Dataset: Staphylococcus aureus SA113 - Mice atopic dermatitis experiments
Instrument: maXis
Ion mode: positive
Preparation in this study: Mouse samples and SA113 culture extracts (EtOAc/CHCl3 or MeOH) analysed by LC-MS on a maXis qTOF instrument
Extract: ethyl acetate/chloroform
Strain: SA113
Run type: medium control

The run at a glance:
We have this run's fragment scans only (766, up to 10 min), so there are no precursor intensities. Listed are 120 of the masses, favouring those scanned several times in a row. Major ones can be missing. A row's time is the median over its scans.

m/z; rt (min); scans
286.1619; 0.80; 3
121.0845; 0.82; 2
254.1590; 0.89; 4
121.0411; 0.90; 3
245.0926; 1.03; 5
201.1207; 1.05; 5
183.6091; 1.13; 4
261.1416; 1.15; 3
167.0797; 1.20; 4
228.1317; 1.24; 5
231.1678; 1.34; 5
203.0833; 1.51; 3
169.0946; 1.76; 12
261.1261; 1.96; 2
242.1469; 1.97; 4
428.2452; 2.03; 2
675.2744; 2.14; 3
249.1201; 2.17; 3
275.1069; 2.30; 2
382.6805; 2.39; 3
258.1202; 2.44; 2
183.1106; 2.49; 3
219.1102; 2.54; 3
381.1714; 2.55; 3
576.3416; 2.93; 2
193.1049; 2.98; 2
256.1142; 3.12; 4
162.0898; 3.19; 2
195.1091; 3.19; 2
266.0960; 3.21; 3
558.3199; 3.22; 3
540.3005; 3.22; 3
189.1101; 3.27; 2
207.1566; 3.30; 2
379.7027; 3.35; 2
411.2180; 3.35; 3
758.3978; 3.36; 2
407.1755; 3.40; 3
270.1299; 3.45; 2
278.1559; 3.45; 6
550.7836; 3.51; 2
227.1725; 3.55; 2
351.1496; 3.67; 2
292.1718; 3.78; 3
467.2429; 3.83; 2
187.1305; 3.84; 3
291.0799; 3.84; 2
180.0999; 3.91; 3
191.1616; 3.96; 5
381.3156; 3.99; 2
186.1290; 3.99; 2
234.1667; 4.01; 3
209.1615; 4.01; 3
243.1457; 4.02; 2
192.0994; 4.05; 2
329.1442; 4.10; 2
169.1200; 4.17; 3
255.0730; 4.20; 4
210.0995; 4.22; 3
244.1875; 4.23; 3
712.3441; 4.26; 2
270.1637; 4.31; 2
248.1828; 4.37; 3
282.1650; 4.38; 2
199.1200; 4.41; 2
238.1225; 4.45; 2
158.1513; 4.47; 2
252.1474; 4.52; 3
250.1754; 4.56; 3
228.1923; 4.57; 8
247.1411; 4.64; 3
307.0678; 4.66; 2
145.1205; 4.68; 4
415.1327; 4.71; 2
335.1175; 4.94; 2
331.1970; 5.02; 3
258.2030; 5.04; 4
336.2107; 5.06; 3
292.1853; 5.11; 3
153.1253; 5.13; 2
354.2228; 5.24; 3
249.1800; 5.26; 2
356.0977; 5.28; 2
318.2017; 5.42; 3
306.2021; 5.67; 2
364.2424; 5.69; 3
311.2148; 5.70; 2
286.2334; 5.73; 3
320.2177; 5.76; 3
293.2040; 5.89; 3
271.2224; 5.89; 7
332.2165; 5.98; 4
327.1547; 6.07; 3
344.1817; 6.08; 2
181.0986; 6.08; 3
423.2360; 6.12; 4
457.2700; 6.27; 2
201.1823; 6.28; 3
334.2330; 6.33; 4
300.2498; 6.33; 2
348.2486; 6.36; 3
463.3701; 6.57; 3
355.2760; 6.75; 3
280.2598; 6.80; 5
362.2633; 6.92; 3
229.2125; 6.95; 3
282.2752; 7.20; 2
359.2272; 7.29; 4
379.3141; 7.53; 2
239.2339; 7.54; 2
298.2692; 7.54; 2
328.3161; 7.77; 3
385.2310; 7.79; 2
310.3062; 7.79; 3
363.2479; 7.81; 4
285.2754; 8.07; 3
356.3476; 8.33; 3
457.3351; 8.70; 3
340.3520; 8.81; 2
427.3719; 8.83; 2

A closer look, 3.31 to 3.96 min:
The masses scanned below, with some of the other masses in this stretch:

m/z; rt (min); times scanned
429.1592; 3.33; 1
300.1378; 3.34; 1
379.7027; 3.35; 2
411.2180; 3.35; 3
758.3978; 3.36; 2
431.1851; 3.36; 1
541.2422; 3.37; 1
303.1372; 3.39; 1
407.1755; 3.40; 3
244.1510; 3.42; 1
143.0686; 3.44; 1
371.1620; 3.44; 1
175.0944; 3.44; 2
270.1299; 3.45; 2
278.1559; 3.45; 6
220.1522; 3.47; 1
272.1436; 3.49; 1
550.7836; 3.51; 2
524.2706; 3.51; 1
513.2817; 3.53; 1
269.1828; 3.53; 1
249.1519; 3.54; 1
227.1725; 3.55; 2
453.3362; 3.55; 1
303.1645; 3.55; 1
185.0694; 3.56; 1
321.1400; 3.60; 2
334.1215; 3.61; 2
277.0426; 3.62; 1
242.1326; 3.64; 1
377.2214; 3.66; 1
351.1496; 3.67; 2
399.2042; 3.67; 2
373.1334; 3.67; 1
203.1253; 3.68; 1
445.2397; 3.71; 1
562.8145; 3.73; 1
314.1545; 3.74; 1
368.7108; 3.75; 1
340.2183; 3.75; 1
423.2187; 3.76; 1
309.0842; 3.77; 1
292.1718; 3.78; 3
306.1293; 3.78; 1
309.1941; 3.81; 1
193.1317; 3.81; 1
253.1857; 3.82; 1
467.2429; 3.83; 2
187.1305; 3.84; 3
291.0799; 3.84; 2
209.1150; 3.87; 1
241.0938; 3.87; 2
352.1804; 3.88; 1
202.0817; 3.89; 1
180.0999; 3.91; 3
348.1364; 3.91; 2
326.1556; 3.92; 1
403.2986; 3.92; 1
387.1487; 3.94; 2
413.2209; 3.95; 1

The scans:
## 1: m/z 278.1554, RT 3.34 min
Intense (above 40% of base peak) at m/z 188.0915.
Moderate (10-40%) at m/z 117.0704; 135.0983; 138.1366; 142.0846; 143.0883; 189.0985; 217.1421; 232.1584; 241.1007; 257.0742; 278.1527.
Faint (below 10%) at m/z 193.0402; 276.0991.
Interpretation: Ion C12H24NO6+, likely [M+H]+ of C12H23NO6; structure open. (p = 0.78). Likely class: Carboxylic acids and derivatives. A better scan would help confirm this.
Candidates for C12H23NO6 [M+H]+, with the chance of each: COCCOCCOC(=O)NC(CC(C)C)C(=O)O, p=28%; other, p=72%
Annotated peaks: 217.1421 C11H21O4+; 188.0915 C8H14NO4+; 117.0704 C9H9+

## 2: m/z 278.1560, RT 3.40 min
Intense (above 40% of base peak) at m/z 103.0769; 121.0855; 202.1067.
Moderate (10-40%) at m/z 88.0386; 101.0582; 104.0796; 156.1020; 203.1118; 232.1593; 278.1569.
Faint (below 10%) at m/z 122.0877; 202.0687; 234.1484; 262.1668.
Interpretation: Ion C12H24NO6+, likely [M+H]+ of C12H23NO6; structure open. (p = 0.82). Likely class: Carboxylic acids and derivatives.
Candidates for C12H23NO6 [M+H]+, with the chance of each: COCCOCCOC(=O)NC(CC(C)C)C(=O)O, p=39%; other, p=61%
Annotated peaks: 202.1067 C9H16NO4+; 156.1020 C8H14NO2+; 121.0855 C5H13O3+; 103.0769 C5H11O2+; 88.0386 C3H6NO2+

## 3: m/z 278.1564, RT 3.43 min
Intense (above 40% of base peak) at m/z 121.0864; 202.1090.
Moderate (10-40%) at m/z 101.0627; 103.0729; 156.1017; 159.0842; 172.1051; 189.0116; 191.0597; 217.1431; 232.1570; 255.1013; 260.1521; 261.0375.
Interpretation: Ion C12H24NO6+, likely [M+H]+ of C12H23NO6; structure open. (p = 0.80). Likely class: Carboxylic acids and derivatives. A better scan would help confirm this.
Candidates for C12H23NO6 [M+H]+, with the chance of each: COCCOCCOC(=O)NC(CC(C)C)C(=O)O, p=32%; other, p=68%
Annotated peaks: 260.1521 C12H22NO5+; 232.1570 C11H22NO4+; 217.1431 C11H21O4+; 202.1090 C9H16NO4+; 156.1017 C8H14NO2+; 121.0864 C5H13O3+

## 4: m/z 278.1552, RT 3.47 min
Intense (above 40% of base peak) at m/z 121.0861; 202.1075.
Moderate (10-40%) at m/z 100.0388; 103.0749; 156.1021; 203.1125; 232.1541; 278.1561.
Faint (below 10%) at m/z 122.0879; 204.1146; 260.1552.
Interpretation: Ion C12H24NO6+, likely [M+H]+ of C12H23NO6; structure open. (p = 0.86). Likely class: Carboxylic acids and derivatives.
Candidates for C12H23NO6 [M+H]+, with the chance of each: COCCOCCOC(=O)NC(CC(C)C)C(=O)O, p=39%; other, p=61%
Annotated peaks: 232.1541 C11H22NO4+; 202.1075 C9H16NO4+; 156.1021 C8H14NO2+; 121.0861 C5H13O3+; 103.0749 C5H11O2+; 100.0388 C4H6NO2+

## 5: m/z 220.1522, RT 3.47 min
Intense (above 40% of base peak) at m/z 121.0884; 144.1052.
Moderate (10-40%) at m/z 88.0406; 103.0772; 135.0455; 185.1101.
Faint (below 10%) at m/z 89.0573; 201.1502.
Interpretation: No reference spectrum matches. No confident formula.

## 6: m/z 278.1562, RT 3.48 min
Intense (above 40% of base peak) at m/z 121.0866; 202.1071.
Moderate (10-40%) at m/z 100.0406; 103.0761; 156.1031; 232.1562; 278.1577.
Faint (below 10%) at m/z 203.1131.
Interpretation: Ion C12H24NO6+, likely [M+H]+ of C12H23NO6; structure open. (p = 0.86). Likely class: Carboxylic acids and derivatives.
Candidates for C12H23NO6 [M+H]+, with the chance of each: COCCOCCOC(=O)NC(CC(C)C)C(=O)O, p=39%; other, p=61%
Annotated peaks: 278.1577 precursor; 232.1562 C11H22NO4+; 202.1071 C9H16NO4+; 156.1031 C8H14NO2+; 121.0866 C5H13O3+; 103.0761 C5H11O2+; 100.0406 C4H6NO2+

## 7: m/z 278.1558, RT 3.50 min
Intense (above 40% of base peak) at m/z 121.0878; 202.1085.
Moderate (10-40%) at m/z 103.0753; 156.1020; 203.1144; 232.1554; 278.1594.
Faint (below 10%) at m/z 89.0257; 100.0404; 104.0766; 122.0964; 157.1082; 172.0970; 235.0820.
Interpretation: Ion C12H24NO6+, likely [M+H]+ of C12H23NO6; structure open. (p = 0.85). Likely class: Carboxylic acids and derivatives.
Candidates for C12H23NO6 [M+H]+, with the chance of each: COCCOCCOC(=O)NC(CC(C)C)C(=O)O, p=39%; other, p=61%
Annotated peaks: 278.1594 precursor; 232.1554 C11H22NO4+; 202.1085 C9H16NO4+; 172.0970 C8H14NO3+; 156.1020 C8H14NO2+; 122.0964 C8H12N+; 121.0878 C5H13O3+; 103.0753 C5H11O2+; 100.0404 C4H6NO2+

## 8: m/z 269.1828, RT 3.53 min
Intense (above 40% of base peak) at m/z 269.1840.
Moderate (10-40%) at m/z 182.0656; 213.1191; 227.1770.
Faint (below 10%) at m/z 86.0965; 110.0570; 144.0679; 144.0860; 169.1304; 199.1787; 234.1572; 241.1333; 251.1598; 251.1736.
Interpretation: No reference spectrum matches. No confident formula. Neutral losses: H2O to 251.1736. By mass alone: 86.0965 C5H12N+.

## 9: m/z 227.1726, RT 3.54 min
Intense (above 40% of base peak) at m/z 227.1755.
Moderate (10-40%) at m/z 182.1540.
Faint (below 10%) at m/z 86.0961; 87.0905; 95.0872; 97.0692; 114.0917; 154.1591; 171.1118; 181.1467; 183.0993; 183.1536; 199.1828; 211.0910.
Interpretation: Ion C12H23N2O2+, likely [M+H]+ of C12H22N2O2; structure open. (p = 0.96). Likely class: Carboxylic acids and derivatives.
Candidates for C12H22N2O2 [M+H]+, with the chance of each: Cyclo(L-leucyl-leucyl), CC(C)CC1NC(=O)C(CC(C)C)NC1=O, p=28%; Cyclo-(Leu-Ile), CCC(C)C1N=C(O)C(CC(C)C)N=C1O, p=14%; cyclo(L-isoleucyl-isoleucyl), CCC(C)C1NC(=O)C(C(C)CC)NC1=O, p=7%; other, p=51%
Annotated peaks: 227.1755 precursor; 199.1828 C11H23N2O+; 182.1540 C11H20NO+; 171.1118 C8H15N2O2+; 154.1591 C10H20N+; 114.0917 C6H12NO+; 95.0872 C7H11+; 87.0905 C4H11N2+; 86.0961 C5H12N+

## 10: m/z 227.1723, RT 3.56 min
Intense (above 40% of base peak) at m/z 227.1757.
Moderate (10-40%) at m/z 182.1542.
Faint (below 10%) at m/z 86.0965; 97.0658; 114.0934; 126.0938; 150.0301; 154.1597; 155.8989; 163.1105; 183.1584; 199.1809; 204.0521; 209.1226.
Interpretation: Ion C12H23N2O2+, likely [M+H]+ of C12H22N2O2; structure open. (p = 0.94). Likely class: Carboxylic acids and derivatives.
Candidates for C12H22N2O2 [M+H]+, with the chance of each: Cyclo(L-leucyl-leucyl), CC(C)CC1NC(=O)C(CC(C)C)NC1=O, p=28%; Cyclo-(Leu-Ile), CCC(C)C1N=C(O)C(CC(C)C)N=C1O, p=14%; cyclo(L-isoleucyl-isoleucyl), CCC(C)C1NC(=O)C(C(C)CC)NC1=O, p=7%; other, p=51%
Annotated peaks: 227.1757 precursor; 199.1809 C11H23N2O+; 182.1542 C11H20NO+; 163.1105 C11H15O+; 154.1597 C10H20N+; 97.0658 C6H9O+; 86.0965 C5H12N+

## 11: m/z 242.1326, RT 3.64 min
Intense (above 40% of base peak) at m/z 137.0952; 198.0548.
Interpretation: Ion formula probably C10H21NNaO4+. This ion alone may not settle the call.

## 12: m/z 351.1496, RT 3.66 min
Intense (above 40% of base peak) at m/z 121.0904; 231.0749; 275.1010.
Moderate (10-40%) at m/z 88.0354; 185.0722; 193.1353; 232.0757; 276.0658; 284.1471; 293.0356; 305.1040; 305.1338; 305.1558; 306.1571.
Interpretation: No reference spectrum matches. No confident formula.

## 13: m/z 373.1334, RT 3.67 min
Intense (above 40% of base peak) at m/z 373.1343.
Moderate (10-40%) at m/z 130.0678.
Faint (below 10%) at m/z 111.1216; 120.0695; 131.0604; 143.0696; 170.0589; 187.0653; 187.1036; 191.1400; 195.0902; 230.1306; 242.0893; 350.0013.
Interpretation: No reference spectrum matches. No confident formula. Neutral losses: C8H13NO5 to 170.0589.

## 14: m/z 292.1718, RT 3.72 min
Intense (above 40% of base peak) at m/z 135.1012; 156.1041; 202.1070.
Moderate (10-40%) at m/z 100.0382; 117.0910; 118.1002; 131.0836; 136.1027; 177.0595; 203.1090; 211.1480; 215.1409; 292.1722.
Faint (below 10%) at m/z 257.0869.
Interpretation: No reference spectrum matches. No confident formula. By mass alone: 135.1012 C6H15O3+.

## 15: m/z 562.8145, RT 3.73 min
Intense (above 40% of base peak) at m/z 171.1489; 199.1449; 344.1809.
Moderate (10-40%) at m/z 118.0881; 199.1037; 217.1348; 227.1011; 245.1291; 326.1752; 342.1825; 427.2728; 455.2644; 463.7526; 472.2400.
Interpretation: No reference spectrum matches. No confident formula. By mass alone: 118.0881 C5H12NO2+.

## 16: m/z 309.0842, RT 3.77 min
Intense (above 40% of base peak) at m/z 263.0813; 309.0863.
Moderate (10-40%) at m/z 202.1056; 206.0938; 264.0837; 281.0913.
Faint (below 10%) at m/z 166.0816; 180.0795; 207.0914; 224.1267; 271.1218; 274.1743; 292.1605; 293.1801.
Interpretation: Ion formula probably C17H13N2O4+.

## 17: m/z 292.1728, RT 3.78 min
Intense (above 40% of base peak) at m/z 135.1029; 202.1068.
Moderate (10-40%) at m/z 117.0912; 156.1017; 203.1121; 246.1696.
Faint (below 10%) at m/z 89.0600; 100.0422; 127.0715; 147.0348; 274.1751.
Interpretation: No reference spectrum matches. Formula candidates: C13H26NO6+ 0.71. The first would be C13H25NO6 as [M+H]+. If C13H26NO6+: assigned ions: 246.1696 C12H24NO4+, 202.1068 C9H16NO4+, 156.1017 C8H14NO2+, 135.1029 C6H15O3+, 117.0912 C6H13O2+, 89.0600 C4H9O2+. Neutral losses: CH2O2 to 246.1696.

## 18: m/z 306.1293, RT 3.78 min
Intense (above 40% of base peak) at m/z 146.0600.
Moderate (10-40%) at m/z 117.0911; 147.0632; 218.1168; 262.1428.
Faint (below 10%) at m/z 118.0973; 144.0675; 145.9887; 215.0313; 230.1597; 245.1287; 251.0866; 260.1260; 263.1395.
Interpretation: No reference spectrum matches. No confident formula. Neutral losses: CO2 to 262.1428.

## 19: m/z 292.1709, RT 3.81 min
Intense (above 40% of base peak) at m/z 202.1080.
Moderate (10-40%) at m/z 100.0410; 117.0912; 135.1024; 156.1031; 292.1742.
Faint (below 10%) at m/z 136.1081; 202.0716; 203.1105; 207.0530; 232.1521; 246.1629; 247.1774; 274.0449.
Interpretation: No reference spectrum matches. Formula candidates: C13H26NO6+ 0.34. By mass alone: 100.0410 C4H6NO2+.

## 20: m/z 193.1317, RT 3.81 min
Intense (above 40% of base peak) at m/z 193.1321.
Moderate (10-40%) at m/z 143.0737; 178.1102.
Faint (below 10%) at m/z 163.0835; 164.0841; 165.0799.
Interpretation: Ion C11H17N2O+, likely [M+H]+ of C11H16N2O; structure open. (p = 0.71)

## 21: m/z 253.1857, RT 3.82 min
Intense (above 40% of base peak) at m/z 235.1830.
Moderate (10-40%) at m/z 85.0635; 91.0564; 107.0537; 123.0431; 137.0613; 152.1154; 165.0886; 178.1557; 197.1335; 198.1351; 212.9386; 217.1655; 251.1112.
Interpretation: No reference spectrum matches. No confident formula. Neutral losses: 2 H2O to 217.1655, C2H5NO2 to 178.1557.

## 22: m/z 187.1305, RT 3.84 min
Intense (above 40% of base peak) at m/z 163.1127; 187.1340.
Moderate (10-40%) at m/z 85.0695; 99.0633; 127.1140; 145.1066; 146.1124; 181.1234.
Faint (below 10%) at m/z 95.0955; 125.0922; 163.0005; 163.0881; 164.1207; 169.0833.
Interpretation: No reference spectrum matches. No confident formula.

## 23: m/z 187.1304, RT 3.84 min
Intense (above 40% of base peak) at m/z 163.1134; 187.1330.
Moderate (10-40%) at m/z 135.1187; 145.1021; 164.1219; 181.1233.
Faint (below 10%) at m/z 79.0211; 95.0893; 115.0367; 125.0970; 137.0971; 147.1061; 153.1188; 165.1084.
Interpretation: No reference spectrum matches. No confident formula.

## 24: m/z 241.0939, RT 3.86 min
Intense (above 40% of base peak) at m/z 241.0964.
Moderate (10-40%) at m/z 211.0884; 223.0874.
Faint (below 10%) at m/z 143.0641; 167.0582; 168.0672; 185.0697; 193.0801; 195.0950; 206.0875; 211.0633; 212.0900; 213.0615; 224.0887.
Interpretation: Ion formula probably C14H13N2O2+. A better scan would help confirm this. (p = 0.80).
Annotated peaks: 241.0964 precursor; 223.0874 C14H11N2O+; 211.0884 C13H11N2O+; 185.0697 C11H9N2O+

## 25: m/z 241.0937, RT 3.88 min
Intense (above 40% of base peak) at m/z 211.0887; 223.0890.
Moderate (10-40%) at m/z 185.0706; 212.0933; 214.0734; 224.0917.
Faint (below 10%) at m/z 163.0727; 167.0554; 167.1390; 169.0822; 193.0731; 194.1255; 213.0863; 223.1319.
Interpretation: Ion formula probably C14H13N2O2+. A better scan would help confirm this. (p = 0.79).
Annotated peaks: 223.0890 C14H11N2O+; 211.0887 C13H11N2O+; 185.0706 C11H9N2O+

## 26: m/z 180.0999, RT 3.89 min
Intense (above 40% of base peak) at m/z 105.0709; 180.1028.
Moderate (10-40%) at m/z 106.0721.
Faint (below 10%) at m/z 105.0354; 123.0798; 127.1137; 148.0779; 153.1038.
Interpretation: Ion formula C10H14NO2+; adduct and structure open. (p = 1.00).
Annotated peaks: 180.1028 precursor; 123.0798 C8H11O+; 105.0709 C8H9+

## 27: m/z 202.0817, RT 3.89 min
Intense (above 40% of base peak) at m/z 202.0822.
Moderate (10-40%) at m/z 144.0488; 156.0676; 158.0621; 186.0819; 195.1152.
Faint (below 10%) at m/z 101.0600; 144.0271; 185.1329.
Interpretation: Ion formula C10H13NNaO2+; adduct and structure open. This ion alone may not settle the call.

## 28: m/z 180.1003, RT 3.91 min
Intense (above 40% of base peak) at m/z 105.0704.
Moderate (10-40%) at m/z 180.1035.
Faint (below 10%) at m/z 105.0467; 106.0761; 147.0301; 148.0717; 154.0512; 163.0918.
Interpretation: Ion formula C10H14NO2+; adduct and structure open. A better scan would help confirm this. (p = 0.98).
Annotated peaks: 180.1035 precursor; 105.0704 C8H9+

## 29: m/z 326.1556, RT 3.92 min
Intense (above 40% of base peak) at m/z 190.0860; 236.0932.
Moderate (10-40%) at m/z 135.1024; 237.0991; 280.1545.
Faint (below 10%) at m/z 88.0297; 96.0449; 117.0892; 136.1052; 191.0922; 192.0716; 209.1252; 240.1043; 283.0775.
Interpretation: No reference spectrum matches. Formula candidates: C16H24NO6+ 0.31. Neutral losses: CH2O2 to 280.1545.

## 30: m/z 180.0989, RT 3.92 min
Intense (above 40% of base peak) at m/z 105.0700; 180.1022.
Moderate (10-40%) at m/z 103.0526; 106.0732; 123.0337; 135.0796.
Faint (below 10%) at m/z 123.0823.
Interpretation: Ion formula C10H14NO2+; adduct and structure open. (p = 1.00).
Annotated peaks: 180.1022 precursor; 135.0796 C9H11O+; 123.0823 C8H11O+; 105.0700 C8H9+

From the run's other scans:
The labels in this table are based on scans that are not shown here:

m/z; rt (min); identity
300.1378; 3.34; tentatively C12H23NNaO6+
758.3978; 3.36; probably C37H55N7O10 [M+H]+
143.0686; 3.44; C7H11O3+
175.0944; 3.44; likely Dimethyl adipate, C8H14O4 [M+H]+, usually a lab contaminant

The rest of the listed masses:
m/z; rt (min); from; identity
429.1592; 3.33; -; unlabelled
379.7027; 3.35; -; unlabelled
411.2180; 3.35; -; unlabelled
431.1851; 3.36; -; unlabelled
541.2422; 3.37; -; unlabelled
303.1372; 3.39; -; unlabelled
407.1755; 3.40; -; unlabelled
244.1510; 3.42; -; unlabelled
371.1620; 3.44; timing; probably [2M+Na]+ of the molecule that gives 175.0944 (likely Dimethyl adipate), usually a lab contaminant
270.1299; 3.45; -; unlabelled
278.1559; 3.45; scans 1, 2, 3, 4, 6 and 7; probably C12H23NO6 [M+H]+
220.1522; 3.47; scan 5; unlabelled
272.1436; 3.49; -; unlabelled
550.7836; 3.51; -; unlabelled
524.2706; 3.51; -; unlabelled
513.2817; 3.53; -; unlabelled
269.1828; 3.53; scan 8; unlabelled
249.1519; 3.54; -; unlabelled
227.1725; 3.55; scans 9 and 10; probably C12H22N2O2 [M+H]+
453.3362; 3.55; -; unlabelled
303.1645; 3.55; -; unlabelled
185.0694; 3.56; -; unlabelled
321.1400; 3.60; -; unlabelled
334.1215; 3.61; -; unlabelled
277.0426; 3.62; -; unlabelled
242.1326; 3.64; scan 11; tentatively C10H21NNaO4+
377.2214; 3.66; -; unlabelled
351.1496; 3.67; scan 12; unlabelled
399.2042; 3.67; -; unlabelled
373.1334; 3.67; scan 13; unlabelled
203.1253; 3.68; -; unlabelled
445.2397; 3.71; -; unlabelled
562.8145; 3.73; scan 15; unlabelled
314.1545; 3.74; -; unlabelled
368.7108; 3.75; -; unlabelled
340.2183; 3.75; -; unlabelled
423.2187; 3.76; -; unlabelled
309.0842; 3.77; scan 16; tentatively C17H13N2O4+
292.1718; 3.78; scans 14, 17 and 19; unlabelled
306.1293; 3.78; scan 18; unlabelled
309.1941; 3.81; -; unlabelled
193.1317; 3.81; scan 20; probably C11H16N2O [M+H]+
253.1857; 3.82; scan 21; unlabelled
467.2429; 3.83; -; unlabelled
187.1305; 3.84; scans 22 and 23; unlabelled
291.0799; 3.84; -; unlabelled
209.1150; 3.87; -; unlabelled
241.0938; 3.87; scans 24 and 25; tentatively C14H13N2O2+
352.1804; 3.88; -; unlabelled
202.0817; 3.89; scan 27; probably C10H13NNaO2+
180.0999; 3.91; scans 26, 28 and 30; C10H14NO2+
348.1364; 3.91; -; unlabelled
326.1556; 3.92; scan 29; unlabelled
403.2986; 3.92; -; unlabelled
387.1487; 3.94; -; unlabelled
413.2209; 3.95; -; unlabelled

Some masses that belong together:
- At 3.44 min, 2 masses probably come from one molecule, likely Dimethyl adipate (C8H14O4), usually a lab contaminant: 175.0944 [M+H]+ and 371.1620 [2M+Na]+.